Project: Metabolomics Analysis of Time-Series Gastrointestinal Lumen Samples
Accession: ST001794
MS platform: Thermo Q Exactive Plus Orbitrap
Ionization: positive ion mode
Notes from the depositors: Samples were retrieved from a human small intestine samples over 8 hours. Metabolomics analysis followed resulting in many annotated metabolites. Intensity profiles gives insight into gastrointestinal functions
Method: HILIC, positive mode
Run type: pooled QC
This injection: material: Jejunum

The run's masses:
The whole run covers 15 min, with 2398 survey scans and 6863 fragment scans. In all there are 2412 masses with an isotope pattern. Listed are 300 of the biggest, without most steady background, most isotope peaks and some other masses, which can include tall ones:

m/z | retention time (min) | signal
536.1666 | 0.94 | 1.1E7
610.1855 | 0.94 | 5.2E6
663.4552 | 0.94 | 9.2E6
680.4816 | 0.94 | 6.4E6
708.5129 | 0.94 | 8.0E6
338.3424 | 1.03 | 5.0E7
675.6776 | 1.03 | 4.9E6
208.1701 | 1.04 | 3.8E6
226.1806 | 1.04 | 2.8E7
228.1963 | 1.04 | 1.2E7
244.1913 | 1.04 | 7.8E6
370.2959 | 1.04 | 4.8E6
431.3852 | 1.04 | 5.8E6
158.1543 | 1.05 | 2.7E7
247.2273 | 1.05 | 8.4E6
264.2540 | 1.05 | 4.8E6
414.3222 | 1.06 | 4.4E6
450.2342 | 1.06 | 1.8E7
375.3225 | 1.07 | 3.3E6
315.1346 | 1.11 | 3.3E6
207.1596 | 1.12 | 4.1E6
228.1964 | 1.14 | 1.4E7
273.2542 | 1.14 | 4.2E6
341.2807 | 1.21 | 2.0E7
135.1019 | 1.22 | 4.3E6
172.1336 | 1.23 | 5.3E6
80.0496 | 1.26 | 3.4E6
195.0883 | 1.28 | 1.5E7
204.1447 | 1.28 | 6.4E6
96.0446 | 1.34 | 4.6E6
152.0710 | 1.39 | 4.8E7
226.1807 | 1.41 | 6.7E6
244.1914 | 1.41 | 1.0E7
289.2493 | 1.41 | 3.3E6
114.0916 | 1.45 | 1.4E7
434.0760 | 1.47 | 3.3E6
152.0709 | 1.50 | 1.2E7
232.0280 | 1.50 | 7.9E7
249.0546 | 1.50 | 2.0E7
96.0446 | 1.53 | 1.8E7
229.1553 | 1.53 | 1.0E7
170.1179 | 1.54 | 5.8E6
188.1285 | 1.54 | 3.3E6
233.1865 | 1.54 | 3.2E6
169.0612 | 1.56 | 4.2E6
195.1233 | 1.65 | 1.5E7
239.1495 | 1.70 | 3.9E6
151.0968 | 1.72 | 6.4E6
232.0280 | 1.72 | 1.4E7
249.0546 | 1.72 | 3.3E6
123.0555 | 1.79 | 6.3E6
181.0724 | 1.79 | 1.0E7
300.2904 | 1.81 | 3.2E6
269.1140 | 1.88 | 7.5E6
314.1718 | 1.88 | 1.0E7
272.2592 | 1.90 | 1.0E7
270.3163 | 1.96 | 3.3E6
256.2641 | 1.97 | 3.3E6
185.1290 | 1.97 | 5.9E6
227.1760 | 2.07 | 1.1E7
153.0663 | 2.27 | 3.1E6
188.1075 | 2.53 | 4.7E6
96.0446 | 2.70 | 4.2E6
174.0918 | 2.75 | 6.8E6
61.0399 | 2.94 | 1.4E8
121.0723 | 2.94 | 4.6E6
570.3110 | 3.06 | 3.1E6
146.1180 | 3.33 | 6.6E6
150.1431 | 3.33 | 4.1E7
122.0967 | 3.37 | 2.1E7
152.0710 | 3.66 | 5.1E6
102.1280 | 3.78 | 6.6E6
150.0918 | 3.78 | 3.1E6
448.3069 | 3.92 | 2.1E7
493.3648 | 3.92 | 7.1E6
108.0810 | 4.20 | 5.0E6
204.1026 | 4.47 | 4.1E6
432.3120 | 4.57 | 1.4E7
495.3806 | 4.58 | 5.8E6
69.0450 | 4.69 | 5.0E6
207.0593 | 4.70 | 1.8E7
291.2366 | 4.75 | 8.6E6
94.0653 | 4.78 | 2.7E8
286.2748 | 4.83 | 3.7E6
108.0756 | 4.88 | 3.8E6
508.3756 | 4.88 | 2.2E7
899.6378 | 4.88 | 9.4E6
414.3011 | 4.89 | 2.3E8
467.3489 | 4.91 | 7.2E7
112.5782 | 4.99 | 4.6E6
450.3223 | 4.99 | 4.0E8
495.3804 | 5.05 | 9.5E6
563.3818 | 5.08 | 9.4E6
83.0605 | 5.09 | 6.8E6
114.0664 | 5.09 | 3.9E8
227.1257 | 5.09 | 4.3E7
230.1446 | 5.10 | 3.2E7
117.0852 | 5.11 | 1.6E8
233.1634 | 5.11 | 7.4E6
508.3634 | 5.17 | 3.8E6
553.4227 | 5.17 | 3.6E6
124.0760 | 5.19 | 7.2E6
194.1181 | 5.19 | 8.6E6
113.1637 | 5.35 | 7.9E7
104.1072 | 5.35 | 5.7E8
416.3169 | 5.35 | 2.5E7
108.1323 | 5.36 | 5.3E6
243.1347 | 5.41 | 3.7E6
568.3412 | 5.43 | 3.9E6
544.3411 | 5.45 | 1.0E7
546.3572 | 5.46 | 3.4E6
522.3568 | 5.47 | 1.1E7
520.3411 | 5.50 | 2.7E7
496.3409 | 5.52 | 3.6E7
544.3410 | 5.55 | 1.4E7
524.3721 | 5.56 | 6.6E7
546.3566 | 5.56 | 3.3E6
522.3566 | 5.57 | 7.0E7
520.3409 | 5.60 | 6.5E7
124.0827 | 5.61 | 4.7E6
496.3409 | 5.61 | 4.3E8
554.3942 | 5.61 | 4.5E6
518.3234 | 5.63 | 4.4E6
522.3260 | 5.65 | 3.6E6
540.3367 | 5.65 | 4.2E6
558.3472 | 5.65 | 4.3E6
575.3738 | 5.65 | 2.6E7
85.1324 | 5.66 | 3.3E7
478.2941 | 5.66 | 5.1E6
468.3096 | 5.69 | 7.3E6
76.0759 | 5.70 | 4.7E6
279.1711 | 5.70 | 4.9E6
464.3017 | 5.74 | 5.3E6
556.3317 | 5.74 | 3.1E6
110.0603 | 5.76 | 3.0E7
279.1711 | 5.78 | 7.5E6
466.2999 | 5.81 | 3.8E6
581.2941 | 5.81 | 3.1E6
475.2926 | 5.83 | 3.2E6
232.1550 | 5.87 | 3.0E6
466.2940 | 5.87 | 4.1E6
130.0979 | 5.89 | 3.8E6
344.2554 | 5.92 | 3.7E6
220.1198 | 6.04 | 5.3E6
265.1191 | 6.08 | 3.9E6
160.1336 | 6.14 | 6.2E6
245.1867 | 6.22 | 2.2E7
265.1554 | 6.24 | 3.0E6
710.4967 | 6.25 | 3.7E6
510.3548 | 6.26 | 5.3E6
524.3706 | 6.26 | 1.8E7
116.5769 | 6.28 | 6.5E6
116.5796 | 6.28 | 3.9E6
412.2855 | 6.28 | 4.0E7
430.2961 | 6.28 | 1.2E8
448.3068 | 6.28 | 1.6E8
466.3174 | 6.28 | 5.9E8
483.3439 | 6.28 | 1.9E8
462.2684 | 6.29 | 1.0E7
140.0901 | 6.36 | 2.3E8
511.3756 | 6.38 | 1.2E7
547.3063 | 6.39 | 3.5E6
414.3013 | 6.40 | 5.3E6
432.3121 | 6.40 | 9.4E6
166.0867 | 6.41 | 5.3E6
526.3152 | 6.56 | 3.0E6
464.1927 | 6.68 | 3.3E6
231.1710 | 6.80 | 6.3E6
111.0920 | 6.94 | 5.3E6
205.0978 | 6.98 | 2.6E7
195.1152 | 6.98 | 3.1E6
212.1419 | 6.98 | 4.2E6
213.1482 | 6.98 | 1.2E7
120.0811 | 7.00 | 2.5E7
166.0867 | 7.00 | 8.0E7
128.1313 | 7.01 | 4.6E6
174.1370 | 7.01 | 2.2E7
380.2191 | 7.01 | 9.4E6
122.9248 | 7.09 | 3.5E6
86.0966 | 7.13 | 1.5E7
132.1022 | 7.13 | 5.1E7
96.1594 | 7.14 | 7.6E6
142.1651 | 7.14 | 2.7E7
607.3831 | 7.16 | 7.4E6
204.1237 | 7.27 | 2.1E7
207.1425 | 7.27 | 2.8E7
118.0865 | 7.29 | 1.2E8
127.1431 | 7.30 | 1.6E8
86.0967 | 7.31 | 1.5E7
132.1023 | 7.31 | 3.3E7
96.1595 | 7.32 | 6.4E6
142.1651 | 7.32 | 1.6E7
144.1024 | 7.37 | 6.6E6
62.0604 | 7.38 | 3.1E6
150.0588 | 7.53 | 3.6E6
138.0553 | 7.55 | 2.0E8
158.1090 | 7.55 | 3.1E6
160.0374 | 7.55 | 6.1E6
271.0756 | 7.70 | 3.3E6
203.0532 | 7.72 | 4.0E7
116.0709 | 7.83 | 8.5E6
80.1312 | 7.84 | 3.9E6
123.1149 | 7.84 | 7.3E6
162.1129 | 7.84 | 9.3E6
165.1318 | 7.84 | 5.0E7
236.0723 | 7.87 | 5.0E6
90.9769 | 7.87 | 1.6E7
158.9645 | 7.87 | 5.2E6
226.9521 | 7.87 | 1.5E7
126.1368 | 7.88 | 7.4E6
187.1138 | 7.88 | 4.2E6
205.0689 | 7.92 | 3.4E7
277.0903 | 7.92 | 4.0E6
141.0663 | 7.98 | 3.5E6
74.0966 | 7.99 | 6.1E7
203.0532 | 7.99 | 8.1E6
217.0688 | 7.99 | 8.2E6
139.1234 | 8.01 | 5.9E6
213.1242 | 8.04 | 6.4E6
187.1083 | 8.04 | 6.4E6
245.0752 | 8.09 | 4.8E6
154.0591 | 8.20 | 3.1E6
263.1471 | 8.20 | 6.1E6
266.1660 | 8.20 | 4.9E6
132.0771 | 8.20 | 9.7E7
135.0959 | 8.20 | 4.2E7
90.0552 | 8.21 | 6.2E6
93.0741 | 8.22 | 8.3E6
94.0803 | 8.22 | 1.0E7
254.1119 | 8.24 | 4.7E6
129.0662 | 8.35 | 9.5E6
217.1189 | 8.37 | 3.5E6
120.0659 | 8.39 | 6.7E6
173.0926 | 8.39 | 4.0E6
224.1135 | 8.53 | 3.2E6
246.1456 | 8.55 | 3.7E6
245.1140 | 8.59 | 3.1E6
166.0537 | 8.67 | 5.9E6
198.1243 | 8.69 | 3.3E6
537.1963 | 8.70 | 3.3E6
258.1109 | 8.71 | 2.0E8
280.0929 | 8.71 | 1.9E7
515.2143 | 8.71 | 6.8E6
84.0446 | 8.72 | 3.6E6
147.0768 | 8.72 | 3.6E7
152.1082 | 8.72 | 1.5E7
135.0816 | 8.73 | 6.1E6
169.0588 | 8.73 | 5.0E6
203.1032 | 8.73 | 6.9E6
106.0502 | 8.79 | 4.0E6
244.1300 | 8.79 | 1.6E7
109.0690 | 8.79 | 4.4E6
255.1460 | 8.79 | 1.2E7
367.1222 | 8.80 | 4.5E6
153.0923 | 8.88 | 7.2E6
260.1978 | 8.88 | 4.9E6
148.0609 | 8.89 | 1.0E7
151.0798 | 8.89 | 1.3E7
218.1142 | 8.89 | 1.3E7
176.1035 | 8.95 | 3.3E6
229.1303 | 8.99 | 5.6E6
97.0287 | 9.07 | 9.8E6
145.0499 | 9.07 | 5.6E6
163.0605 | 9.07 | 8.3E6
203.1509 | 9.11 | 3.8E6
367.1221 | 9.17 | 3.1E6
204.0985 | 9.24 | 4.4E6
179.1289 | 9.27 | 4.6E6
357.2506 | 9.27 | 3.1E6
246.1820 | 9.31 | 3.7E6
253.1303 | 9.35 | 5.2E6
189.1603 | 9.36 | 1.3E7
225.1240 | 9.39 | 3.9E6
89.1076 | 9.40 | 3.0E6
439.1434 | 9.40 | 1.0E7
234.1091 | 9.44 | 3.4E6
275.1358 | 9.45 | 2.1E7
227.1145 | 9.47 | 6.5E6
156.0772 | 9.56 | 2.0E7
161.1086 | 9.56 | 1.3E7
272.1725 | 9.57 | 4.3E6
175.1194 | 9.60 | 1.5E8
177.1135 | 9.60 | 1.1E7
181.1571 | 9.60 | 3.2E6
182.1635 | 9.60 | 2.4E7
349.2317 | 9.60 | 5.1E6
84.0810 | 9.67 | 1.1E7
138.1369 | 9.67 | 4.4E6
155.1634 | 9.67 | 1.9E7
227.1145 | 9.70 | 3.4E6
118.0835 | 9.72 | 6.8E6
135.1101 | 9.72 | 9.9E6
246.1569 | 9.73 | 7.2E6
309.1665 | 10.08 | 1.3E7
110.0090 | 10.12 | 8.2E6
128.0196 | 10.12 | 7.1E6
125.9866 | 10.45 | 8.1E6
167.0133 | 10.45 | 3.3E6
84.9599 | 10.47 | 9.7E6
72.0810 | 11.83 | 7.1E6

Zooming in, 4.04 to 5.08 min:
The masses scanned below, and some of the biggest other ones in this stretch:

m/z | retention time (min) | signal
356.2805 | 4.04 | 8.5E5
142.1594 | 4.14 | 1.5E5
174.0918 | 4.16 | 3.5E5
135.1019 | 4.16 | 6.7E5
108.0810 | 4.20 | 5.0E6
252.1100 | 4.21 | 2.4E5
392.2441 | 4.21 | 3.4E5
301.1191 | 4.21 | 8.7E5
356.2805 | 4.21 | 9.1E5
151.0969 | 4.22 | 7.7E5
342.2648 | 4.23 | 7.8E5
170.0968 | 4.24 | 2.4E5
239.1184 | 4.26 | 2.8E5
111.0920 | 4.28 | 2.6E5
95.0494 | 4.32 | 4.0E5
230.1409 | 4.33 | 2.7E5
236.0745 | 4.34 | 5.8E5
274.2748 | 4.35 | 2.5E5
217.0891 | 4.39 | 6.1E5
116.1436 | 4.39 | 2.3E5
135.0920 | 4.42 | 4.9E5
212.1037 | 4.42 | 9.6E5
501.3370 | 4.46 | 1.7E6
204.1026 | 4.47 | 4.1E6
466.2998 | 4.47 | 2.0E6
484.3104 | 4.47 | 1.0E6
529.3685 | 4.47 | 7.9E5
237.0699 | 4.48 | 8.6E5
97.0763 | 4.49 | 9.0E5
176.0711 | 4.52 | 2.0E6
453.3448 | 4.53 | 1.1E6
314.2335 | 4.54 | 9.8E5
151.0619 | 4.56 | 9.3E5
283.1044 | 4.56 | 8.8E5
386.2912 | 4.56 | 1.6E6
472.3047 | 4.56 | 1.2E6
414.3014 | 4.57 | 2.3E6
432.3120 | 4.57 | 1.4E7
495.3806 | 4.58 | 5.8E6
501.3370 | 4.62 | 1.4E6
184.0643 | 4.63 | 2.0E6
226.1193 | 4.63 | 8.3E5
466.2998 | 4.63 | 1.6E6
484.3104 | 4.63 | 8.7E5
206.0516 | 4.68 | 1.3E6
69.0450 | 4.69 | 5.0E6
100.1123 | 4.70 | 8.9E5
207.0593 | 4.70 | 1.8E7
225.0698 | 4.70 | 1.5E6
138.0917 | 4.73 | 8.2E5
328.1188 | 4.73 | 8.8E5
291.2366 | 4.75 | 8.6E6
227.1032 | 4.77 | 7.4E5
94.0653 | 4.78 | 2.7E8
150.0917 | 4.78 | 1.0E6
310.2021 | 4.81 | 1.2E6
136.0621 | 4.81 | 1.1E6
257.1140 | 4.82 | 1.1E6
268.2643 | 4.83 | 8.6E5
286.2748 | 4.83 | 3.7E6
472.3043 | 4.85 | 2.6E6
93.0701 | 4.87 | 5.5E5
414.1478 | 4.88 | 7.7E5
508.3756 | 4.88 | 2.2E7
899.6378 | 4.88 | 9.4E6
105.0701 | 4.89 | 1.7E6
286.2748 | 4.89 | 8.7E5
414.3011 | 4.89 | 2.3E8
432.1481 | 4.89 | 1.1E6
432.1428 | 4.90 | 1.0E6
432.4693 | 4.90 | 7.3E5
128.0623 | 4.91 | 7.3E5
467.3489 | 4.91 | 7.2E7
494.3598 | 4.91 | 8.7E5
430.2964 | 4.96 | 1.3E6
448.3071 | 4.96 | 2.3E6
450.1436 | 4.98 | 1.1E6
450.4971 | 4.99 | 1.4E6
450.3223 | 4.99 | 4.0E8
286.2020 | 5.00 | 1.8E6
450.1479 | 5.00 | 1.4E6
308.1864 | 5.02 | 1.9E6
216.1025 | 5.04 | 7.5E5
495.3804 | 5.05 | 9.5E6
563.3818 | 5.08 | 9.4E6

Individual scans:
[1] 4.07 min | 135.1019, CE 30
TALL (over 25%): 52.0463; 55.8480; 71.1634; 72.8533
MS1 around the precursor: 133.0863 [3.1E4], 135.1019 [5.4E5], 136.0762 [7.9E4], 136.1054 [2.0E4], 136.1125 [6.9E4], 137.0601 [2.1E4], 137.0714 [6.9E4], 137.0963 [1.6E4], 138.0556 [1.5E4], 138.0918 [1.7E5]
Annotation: Ion formula probably C6H15O3+. A better scan would help confirm this. Some main peaks are unassigned, so the spectrum may be mixed.

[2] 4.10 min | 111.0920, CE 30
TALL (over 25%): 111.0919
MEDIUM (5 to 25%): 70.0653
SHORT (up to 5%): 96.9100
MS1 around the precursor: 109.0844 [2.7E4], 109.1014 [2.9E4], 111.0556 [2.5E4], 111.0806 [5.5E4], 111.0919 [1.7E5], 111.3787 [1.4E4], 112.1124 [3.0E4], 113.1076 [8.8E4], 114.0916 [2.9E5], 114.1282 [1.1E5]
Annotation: Composition C6H11N2+; not identified further. A better scan would help confirm this.
Fragment ions: m/z 70.0653 C4H8N+ (loss of C2H3N); m/z 111.0919 C6H11N2+ precursor

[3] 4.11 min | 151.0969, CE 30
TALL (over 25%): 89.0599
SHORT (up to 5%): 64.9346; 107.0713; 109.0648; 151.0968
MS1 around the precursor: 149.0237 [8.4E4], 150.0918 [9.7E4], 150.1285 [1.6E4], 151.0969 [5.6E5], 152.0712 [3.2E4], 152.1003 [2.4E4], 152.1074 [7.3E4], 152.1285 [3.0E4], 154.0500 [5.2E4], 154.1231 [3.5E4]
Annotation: Likely formula C6H14O4 ([M+H]+, ion C6H15O4+).
Fragment ions: m/z 89.0599 C4H9O2+ (loss of C2H6O2); m/z 151.0968 C6H15O4+ precursor
Chance of each structure for C6H14O4 [M+H]+: Triethylene glycol, OCCOCCOCCO 0.41; something else 0.59

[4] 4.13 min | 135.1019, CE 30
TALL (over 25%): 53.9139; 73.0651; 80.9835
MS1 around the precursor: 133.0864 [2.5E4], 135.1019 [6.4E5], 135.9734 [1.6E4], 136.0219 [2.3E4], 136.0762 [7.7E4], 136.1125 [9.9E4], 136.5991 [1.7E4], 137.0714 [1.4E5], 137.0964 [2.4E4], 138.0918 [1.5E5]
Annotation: Likely formula C6H14O3 ([M+H]+, ion C6H15O3+).

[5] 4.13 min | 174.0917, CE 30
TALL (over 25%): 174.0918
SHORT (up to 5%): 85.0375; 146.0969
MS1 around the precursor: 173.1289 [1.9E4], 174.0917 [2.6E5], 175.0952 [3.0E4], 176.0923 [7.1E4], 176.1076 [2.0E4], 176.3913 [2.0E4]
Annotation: Ion formula probably C11H12NO+. A better scan would help confirm this.
Fragment ions: m/z 146.0969 C10H12N+ (loss of CO); m/z 174.0918 C11H12NO+ precursor
Chance of each structure for C11H11NO [M+H]+: 7-ethenyl-1-methyl-3H-indol-2-one, C=Cc1cccc2c1N(C)C(=O)C2 0.10; C=C1C2C=CC=CC3C1NC(=O)C23 0.03; 1,7-dimethyl-1H-indole-3-carbaldehyde, Cc1cccc2c(C=O)cn(C)c12 0.03; something else 0.84

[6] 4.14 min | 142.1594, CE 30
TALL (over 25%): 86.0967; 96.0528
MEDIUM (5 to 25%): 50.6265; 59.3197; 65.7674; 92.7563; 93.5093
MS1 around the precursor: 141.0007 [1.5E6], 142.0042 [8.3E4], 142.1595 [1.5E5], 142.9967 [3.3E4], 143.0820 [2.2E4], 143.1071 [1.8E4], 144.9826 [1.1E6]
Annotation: Composition C9H20N+; not identified further. Some main peaks are unassigned, so the spectrum may be mixed.

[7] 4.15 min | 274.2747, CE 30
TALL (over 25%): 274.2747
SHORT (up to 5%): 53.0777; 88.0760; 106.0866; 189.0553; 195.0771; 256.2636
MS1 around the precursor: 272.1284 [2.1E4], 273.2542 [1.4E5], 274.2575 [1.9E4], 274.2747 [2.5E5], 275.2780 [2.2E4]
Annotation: Tentatively Lauryldiethanolamine, CCCCCCCCCCCCN(CCO)CCO or a related isomer (C16H35NO2, [M+H]+).
Fragment ions: m/z 88.0760 C4H10NO+; m/z 106.0866 C4H12NO2+; m/z 256.2636 C16H34NO+ (loss of H2O); m/z 274.2747 C16H36NO2+ precursor

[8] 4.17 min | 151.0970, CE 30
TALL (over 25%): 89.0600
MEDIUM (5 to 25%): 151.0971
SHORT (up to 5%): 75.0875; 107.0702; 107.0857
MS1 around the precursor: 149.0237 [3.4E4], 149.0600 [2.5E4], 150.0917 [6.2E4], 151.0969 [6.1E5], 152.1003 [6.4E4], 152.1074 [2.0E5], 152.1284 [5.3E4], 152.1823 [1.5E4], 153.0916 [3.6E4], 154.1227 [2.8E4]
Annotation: Likely formula C6H14O4 ([M+H]+, ion C6H15O4+).
Fragment ions: m/z 89.0600 C4H9O2+ (loss of C2H6O2); m/z 151.0971 C6H15O4+ precursor
Chance of each structure for C6H14O4 [M+H]+: Triethylene glycol, OCCOCCOCCO 0.41; something else 0.59

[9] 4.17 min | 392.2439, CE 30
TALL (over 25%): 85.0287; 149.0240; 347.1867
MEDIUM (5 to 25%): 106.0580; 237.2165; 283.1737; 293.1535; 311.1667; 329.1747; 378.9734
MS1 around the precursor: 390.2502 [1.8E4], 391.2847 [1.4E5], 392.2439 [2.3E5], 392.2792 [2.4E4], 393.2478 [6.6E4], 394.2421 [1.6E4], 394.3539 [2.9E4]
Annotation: Likely formula C22H30O5 ([M+NH4]+, ion C22H34NO5+).
Fragment ions: m/z 85.0287 C4H5O2+; m/z 149.0240 C8H5O3+; m/z 293.1535 C20H21O2+; m/z 329.1747 C20H25O4+; m/z 347.1867 C20H27O5+ (loss of C2H7N)

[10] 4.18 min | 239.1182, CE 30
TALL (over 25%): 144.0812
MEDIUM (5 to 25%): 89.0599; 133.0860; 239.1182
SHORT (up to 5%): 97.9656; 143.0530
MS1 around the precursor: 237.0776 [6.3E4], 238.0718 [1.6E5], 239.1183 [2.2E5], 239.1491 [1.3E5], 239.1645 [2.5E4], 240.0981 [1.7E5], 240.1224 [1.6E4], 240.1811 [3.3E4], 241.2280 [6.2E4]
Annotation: Ion formula probably C15H15N2O+.
Fragment ions: m/z 144.0812 C10H10N+ (loss of C5H5NO); m/z 239.1182 C15H15N2O+ precursor
Chance of each structure for C15H14N2O [M+H]+: O=c1ccccn1CCc1c[nH]c2ccccc12 (in silico) 0.11; 1-[2-(1H-indol-3-yl)ethyl]pyrrole-2-carbaldehyde, O=Cc1cccn1CCc1c[nH]c2ccccc12 0.05; something else 0.84

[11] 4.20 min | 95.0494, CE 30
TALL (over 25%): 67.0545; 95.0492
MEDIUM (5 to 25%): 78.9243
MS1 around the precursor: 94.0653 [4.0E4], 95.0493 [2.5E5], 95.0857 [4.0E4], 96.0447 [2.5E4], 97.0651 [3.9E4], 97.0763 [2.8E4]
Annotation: [M+H]+ of C6H6O; best candidate, uncertain: Phenol, Oc1ccccc1. A better scan would help confirm this.
Fragment ions: m/z 67.0545 C5H7+ (loss of CO); m/z 95.0492 C6H7O+ precursor
Chance of each structure for C6H6O [M+H]+: Phenol, Oc1ccccc1 0.64; bicyclo[2.2.0]hex-5-en-2-one, O=C1CC2C=CC12 0.03; something else 0.33

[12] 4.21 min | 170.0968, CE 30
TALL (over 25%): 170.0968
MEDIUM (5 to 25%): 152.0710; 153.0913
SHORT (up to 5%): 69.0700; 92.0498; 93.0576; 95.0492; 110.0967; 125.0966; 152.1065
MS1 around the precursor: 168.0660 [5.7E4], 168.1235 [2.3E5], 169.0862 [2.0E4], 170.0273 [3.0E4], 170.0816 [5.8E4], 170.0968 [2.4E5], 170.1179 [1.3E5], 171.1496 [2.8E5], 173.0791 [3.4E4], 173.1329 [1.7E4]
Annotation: Composition C12H12N+; not identified further.

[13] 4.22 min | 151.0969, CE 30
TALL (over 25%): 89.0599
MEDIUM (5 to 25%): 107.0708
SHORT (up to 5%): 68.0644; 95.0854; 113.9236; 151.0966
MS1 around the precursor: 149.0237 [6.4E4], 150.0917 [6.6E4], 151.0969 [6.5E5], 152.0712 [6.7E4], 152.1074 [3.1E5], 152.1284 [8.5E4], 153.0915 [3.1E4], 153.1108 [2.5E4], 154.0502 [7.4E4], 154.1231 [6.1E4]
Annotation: Likely formula C6H14O4 ([M+H]+, ion C6H15O4+).
Fragment ions: m/z 89.0599 C4H9O2+ (loss of C2H6O2); m/z 107.0708 C4H11O3+ (loss of C2H4O); m/z 151.0966 C6H15O4+ precursor
Chance of each structure for C6H14O4 [M+H]+: Triethylene glycol, OCCOCCOCCO 0.41; something else 0.59

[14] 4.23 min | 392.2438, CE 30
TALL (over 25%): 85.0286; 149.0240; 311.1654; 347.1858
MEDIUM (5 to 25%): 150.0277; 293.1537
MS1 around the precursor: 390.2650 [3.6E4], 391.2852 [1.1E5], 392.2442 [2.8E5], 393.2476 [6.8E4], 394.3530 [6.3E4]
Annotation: Likely formula C22H30O5 ([M+NH4]+, ion C22H34NO5+).
Fragment ions: m/z 85.0286 C4H5O2+; m/z 149.0240 C8H5O3+; m/z 293.1537 C20H21O2+; m/z 311.1654 C20H23O3+; m/z 347.1858 C20H27O5+ (loss of C2H7N)

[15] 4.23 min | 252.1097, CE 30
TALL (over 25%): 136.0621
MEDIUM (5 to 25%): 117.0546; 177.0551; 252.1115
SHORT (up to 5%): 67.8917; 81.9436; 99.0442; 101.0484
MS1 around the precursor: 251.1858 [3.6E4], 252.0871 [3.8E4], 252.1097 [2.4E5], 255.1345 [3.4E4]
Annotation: [M+H]+ of C10H13N5O3; best candidate, uncertain: Deoxyadenosine, Nc1ncnc2c1ncn2C1CC(O)C(CO)O1.
Fragment ions: m/z 117.0546 C5H9O3+; m/z 136.0621 C5H6N5+; m/z 252.1115 C10H14N5O3+ precursor
Chance of each structure for C10H13N5O3 [M+H]+: Deoxyadenosine, Nc1ncnc2c1ncn2C1CC(O)C(CO)O1 0.56; 5'-deoxyadenosine, CC1OC(n2cnc3c(N)ncnc32)C(O)C1O 0.05; something else 0.39

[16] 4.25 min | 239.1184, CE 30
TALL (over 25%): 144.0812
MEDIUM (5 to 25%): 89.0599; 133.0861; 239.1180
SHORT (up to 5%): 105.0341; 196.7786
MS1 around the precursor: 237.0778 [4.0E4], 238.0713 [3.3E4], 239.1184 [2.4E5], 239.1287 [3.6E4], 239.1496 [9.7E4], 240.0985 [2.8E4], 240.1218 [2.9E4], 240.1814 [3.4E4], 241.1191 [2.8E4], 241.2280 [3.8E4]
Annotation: Ion formula probably C15H15N2O+.
Fragment ions: m/z 144.0812 C10H10N+ (loss of C5H5NO); m/z 239.1180 C15H15N2O+ precursor
Chance of each structure for C15H14N2O [M+H]+: O=c1ccccn1CCc1c[nH]c2ccccc12 (in silico) 0.11; 1-[2-(1H-indol-3-yl)ethyl]pyrrole-2-carbaldehyde, O=Cc1cccn1CCc1c[nH]c2ccccc12 0.05; something else 0.84

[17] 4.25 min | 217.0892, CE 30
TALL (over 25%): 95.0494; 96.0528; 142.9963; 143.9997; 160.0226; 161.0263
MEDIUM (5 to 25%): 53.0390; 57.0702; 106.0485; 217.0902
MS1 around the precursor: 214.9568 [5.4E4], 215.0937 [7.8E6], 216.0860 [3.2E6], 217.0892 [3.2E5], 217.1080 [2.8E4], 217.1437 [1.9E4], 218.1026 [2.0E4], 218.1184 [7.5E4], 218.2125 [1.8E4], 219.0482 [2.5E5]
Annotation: Reads as magnesium adduct ion (MgC4H16N3O4Na+).

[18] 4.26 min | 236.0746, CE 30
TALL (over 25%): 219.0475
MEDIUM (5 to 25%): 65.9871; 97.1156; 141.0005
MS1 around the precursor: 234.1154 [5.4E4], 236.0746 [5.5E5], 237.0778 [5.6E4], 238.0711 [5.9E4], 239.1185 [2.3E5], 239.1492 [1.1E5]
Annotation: Ion formula probably C12H14NO2S+.
Fragment ions: m/z 141.0005 C6H5O2S+ (loss of C6H9N); m/z 219.0475 C12H11O2S+ (loss of NH3)

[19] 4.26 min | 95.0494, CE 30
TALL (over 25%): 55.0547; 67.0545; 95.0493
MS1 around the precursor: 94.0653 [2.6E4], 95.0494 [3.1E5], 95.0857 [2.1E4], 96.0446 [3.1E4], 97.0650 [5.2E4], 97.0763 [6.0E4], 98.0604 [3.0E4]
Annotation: Composition C6H7O+; not identified further. A better scan would help confirm this.
Fragment ions: m/z 67.0545 C5H7+ (loss of CO); m/z 95.0493 C6H7O+ precursor

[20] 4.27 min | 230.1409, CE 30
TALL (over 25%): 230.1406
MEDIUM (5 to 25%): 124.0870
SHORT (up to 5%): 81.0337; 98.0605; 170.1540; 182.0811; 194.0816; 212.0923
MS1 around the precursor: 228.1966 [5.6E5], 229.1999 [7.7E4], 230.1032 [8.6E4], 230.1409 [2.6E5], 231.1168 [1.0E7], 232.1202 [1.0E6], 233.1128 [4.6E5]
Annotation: Composition C12H16N5+; not identified further. A better scan would help confirm this.

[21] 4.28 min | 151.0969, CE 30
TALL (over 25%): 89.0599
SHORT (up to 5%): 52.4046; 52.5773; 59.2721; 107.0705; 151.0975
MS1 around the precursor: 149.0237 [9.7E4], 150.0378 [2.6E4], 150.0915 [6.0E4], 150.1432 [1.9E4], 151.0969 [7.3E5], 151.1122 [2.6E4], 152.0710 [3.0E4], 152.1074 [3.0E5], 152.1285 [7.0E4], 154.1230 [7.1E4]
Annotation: [M+H]+ of C6H14O4, probably Triethylene glycol, OCCOCCOCCO.
Fragment ions: m/z 89.0599 C4H9O2+ from *CCOCCO; m/z 151.0975 C6H15O4+ precursor
Chance of each structure for C6H14O4 [M+H]+: Triethylene glycol, OCCOCCOCCO 0.81; something else 0.19

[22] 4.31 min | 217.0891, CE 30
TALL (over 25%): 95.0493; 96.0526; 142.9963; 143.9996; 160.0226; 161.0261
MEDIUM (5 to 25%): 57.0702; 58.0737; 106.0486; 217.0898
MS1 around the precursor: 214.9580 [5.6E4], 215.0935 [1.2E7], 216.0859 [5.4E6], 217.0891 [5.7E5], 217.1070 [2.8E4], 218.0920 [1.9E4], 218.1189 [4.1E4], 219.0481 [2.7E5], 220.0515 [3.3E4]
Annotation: Reads as magnesium adduct ion (MgC4H16N3O4Na+).

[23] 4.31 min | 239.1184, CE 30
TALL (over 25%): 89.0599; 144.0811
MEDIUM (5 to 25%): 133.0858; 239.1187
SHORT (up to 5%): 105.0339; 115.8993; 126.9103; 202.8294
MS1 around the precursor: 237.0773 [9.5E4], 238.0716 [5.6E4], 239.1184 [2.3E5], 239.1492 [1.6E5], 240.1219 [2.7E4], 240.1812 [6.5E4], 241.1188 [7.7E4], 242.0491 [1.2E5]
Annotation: Ion formula probably C15H15N2O+.
Fragment ions: m/z 144.0811 C10H10N+ (loss of C5H5NO); m/z 239.1187 C15H15N2O+ precursor
Chance of each structure for C15H14N2O [M+H]+: O=c1ccccn1CCc1c[nH]c2ccccc12 (in silico) 0.11; 1-[2-(1H-indol-3-yl)ethyl]pyrrole-2-carbaldehyde, O=Cc1cccn1CCc1c[nH]c2ccccc12 0.05; something else 0.84

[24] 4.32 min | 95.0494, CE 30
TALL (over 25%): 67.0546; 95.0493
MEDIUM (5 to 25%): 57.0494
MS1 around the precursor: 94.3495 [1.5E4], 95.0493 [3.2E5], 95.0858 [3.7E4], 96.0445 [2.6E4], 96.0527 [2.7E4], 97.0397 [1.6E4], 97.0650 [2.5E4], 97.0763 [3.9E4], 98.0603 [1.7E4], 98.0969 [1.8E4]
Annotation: [M+H]+ of C6H6O; best candidate, uncertain: Phenol, Oc1ccccc1. A better scan would help confirm this.
Fragment ions: m/z 67.0546 C5H7+ (loss of CO); m/z 95.0493 C6H7O+ precursor
Chance of each structure for C6H6O [M+H]+: Phenol, Oc1ccccc1 0.64; bicyclo[2.2.0]hex-5-en-2-one, O=C1CC2C=CC12 0.03; something else 0.33

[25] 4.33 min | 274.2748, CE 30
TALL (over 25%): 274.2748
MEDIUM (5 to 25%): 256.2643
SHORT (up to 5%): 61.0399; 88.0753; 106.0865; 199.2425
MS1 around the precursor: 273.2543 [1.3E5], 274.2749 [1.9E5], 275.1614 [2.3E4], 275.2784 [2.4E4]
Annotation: Tentatively Lauryldiethanolamine, CCCCCCCCCCCCN(CCO)CCO or a related isomer (C16H35NO2, [M+H]+).
Fragment ions: m/z 88.0753 C4H10NO+; m/z 106.0865 C4H12NO2+; m/z 199.2425 C14H31+ (loss of C2H5NO2); m/z 256.2643 C16H34NO+ (loss of H2O); m/z 274.2748 C16H36NO2+ precursor

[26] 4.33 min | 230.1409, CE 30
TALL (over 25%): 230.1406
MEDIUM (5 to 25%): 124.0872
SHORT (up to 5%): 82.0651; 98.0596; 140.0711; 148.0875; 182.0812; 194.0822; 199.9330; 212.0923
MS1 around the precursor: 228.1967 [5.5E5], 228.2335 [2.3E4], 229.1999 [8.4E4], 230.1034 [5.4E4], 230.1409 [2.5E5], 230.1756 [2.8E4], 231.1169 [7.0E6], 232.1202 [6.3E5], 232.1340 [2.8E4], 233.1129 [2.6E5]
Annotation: Composition C12H16N5+; not identified further. A better scan would help confirm this.

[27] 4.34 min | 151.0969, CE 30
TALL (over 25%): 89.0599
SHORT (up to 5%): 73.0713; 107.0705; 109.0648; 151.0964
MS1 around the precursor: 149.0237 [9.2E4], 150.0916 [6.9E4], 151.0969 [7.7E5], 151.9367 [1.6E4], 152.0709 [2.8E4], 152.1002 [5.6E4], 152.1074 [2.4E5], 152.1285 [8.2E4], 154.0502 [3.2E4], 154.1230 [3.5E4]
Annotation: Likely formula C6H14O4 ([M+H]+, ion C6H15O4+).
Fragment ions: m/z 89.0599 C4H9O2+ (loss of C2H6O2); m/z 151.0964 C6H15O4+ precursor
Chance of each structure for C6H14O4 [M+H]+: Triethylene glycol, OCCOCCOCCO 0.41; something else 0.59

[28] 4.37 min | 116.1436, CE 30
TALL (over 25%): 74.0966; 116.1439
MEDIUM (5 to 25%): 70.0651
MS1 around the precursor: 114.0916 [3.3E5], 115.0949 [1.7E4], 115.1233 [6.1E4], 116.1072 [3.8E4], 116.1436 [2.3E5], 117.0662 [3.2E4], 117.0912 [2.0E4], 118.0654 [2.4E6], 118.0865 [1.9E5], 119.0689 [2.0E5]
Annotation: Likely formula C7H17N ([M+H]+, ion C7H18N+). A better scan would help confirm this.
Fragment ions: m/z 74.0966 C4H12N+ (loss of C3H6); m/z 116.1439 C7H18N+ precursor
Chance of each structure for C7H17N [M+H]+: CCCN(CC)CC 0.23; N-methyl-N-propan-2-ylpropan-1-amine, CCCN(C)C(C)C 0.05; N-methyl-N-propan-2-ylpropan-2-amine, CC(C)N(C)C(C)C 0.04; something else 0.68

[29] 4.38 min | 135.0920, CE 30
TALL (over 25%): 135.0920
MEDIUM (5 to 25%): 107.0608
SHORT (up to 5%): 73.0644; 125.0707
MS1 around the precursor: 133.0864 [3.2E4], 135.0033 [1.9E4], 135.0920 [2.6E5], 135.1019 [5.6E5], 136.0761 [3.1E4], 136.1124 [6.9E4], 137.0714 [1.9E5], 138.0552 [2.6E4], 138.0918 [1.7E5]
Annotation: Likely formula C8H10N2 ([M+H]+, ion C8H11N2+). The spectrum may be mixed.
Fragment ions: m/z 107.0608 C6H7N2+ (loss of C2H4); m/z 135.0920 C8H11N2+ precursor
Chance of each structure for C8H10N2 [M+H]+: 5,6,7,8-tetrahydroquinoxaline, c1cnc2c(n1)CCCC2 0.33; 6,7-Dihydro-5-methyl-5H-cyclopenta[b]pyrazine, CC1CCc2nccnc21 0.17; something else 0.50

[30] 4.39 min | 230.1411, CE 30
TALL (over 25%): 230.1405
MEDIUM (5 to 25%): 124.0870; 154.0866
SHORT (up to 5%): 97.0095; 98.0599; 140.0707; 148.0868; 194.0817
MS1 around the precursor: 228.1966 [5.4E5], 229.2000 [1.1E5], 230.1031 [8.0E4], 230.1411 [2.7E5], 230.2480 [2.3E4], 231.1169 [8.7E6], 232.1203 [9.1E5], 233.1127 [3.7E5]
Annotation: Composition C12H16N5+; not identified further. A better scan would help confirm this.

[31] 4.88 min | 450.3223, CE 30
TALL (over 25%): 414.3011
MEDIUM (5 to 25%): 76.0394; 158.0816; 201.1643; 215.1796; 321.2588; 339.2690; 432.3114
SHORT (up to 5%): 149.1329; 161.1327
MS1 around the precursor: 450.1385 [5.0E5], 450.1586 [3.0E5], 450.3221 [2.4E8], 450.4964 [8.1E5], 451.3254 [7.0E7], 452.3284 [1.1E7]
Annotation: Glycoursodeoxycholic acid, C26H43NO5, [M+H]+, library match (level 2). SMILES C12CCC3(C)C(C(C)CCC(=O)NCC(=O)O)CCC3C1C(O)CC1CC(O)CCC12C Alternative with the same formula: glycodeoxycholic acid (CC(CCC(=O)NCC(=O)O)C1CCC2C3CCC4CC(O)CCC4(C)C3CC(O)C12C).
Fragment ions: m/z 76.0394 C2H6NO2+; m/z 149.1329 C11H17+; m/z 158.0816 C7H12NO3+; m/z 161.1327 C12H17+; m/z 201.1643 C15H21+; m/z 215.1796 C16H23+; m/z 321.2588 C24H33+; m/z 339.2690 C24H35O+; m/z 414.3011 C26H40NO3+ (loss of 2 H2O); m/z 432.3114 C26H42NO4+ (loss of H2O)

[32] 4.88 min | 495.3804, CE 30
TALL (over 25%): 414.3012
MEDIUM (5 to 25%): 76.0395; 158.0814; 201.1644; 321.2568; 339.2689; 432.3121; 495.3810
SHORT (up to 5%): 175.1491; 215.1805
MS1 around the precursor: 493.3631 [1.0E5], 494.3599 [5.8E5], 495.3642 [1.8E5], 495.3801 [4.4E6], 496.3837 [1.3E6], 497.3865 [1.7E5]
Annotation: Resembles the [M+NH4]+ spectrum of Glycoursodeoxycholic acid (CC(CCC(=O)NCC(=O)O)C1CCC2C3C(O)CC4CC(O)CCC4(C)C3CCC12C, m/z 467.3479); the precursor differs by +C2H4. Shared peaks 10, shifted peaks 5. Formula C28H47NO5, [M+NH4]+. Treat the relationship as a lead only.
Fragment ions: m/z 76.0395 C2H6NO2+; m/z 158.0814 C7H12NO3+; m/z 175.1491 C13H19+; m/z 201.1644 C15H21+; m/z 215.1805 C16H23+; m/z 414.3012 C26H40NO3+; m/z 432.3121 C26H42NO4+; m/z 495.3810 C28H51N2O5+ precursor

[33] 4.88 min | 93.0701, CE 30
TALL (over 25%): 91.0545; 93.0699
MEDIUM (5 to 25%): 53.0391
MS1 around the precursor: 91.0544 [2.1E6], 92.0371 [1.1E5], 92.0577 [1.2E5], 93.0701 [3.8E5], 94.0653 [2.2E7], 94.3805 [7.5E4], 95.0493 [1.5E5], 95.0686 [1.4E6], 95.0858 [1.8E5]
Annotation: Composition C7H9+; not identified further.

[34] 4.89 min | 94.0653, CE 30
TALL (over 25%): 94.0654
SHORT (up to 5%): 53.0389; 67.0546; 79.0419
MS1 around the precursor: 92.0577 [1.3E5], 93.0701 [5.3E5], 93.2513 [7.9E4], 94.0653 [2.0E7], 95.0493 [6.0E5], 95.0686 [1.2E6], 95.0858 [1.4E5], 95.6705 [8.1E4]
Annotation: Composition C6H8N+; not identified further.
Fragment ions: m/z 53.0389 C4H5+ (loss of C2H3N); m/z 67.0546 C5H7+ (loss of HCN); m/z 79.0419 C5H5N+•; m/z 94.0654 C6H8N+ precursor

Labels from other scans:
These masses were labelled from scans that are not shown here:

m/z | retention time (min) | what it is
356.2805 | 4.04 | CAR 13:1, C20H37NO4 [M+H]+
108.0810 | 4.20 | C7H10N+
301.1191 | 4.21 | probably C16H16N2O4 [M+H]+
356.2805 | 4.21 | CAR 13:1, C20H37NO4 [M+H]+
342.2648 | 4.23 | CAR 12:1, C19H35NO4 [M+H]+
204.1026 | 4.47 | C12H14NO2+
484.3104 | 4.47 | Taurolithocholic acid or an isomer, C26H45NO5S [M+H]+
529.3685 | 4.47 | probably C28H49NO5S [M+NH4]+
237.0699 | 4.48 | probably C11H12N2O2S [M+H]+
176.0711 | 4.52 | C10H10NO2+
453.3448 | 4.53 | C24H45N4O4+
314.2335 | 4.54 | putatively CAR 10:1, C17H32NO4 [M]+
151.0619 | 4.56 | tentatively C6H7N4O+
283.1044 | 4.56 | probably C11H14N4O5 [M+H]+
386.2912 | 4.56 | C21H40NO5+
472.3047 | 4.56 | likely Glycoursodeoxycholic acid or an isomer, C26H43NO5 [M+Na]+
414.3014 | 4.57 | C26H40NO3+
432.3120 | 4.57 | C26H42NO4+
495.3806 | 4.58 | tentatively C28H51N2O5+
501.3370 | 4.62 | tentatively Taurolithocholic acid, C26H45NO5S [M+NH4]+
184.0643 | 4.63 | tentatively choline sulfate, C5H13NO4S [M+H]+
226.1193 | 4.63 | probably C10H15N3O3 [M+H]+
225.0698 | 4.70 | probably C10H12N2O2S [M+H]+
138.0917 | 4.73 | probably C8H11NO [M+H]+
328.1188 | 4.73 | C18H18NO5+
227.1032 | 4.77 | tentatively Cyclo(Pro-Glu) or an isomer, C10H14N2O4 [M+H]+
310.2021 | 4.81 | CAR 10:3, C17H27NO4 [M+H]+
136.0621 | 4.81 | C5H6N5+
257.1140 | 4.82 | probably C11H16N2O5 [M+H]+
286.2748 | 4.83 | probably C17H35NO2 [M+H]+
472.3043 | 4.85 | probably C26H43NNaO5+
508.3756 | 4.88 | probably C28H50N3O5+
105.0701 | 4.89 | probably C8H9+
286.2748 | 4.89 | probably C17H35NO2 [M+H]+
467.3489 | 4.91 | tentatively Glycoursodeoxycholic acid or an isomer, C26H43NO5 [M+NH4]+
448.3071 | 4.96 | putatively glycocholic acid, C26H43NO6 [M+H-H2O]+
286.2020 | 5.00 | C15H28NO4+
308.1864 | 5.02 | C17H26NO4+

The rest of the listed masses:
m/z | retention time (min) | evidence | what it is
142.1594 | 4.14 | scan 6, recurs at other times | probably C9H20N+ (the spectrum may be mixed) (perhaps background, or a peak's tail)
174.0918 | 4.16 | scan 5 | tentatively C11H12NO+
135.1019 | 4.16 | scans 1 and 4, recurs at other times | probably C6H14O3 [M+H]+ (perhaps background, or a peak's tail)
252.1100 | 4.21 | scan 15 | tentatively Deoxyadenosine, C10H13N5O3 [M+H]+
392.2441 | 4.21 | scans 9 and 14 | probably C22H30O5 [M+NH4]+
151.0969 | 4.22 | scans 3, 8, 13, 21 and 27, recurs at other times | likely Triethylene glycol, C6H14O4 [M+H]+, usually a lab contaminant (perhaps background, or a peak's tail)
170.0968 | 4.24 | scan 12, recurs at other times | probably C12H12N+ (perhaps background, or a peak's tail)
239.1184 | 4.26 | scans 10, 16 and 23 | tentatively C15H15N2O+
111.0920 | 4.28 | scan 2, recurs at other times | probably C6H11N2+ (perhaps background, or a peak's tail)
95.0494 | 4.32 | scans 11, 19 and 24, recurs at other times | tentatively Phenol, C6H6O [M+H]+ (perhaps background, or a peak's tail)
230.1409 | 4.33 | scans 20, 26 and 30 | probably C12H16N5+
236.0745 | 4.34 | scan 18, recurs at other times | tentatively C12H14NO2S+ (perhaps background, or a peak's tail)
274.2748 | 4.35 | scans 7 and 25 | tentatively Lauryldiethanolamine or an isomer, C16H35NO2 [M+H]+, usually a lab contaminant
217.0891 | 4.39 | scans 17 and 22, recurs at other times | probably a magnesium adduct ion (perhaps background, or a peak's tail)
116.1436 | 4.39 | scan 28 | probably C7H17N [M+H]+
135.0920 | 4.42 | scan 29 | probably C8H10N2 [M+H]+ (the spectrum may be mixed)
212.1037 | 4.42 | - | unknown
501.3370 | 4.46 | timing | probably [M+NH4]+ of the molecule that gives 484.3104 (Taurolithocholic acid or an isomer)
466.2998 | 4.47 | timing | probably [M+H-H2O]+ of the molecule that gives 484.3104 (Taurolithocholic acid or an isomer)
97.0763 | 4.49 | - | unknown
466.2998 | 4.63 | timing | probably [M+H-H2O]+ of the molecule that gives 501.3370 (tentatively Taurolithocholic acid)
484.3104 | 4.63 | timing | probably [M+H]+ of the molecule that gives 501.3370 (tentatively Taurolithocholic acid)
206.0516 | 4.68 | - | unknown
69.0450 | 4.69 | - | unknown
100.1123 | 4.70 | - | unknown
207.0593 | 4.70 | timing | probably [M+H-H2O]+ of the molecule that gives 225.0698 (C10H12N2O2S)
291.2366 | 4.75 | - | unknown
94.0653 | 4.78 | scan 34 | C6H8N+
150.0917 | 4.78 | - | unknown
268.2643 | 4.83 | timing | probably [M+H-H2O]+ of the molecule that gives 286.2748 (C17H35NO2)
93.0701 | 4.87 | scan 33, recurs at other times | probably C7H9+ (perhaps background, or a peak's tail)
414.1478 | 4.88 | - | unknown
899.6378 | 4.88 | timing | probably [2M+H]+ of the molecule that gives 467.3489 (tentatively Glycoursodeoxycholic acid or an isomer)
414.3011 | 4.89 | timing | probably [M+H-2H2O]+ of the molecule that gives 467.3489 (tentatively Glycoursodeoxycholic acid or an isomer)
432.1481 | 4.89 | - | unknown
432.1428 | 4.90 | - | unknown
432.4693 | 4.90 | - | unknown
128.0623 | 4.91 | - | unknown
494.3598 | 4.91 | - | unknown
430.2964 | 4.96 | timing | probably [M+H-2H2O]+ of the molecule that gives 448.3071 (putatively glycocholic acid)
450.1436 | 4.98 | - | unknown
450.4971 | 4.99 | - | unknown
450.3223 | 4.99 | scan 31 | putatively Glycoursodeoxycholic acid or an isomer, C26H43NO5 [M+H]+
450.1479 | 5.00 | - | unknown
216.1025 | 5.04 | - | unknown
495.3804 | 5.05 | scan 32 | probably C28H47NO5 [M+NH4]+
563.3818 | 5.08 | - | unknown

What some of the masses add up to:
- At 4.47 min, 3 masses probably come from one molecule, Taurolithocholic acid or an isomer (C26H45NO5S): 484.3104 [M+H]+, 501.3370 [M+NH4]+ and 466.2998 [M+H-H2O]+.
- At 4.62 min, 3 masses probably come from one molecule, tentatively Taurolithocholic acid (C26H45NO5S): 501.3370 [M+NH4]+, 484.3104 [M+H]+ and 466.2998 [M+H-H2O]+.
- At 4.70 min, 2 masses probably come from one molecule, C10H12N2O2S: 225.0698 [M+H]+ and 207.0593 [M+H-H2O]+.
- At 4.83 min, 2 masses probably come from one molecule, C17H35NO2: 286.2748 [M+H]+ and 268.2643 [M+H-H2O]+.
- At 4.91 min, 3 masses probably come from one molecule, tentatively Glycoursodeoxycholic acid or an isomer (C26H43NO5): 467.3489 [M+NH4]+, 414.3011 [M+H-2H2O]+ and 899.6378 [2M+H]+.
- At 4.96 min, 2 masses probably come from one molecule, putatively glycocholic acid (C26H43NO6): 448.3071 [M+H-H2O]+ and 430.2964 [M+H-2H2O]+.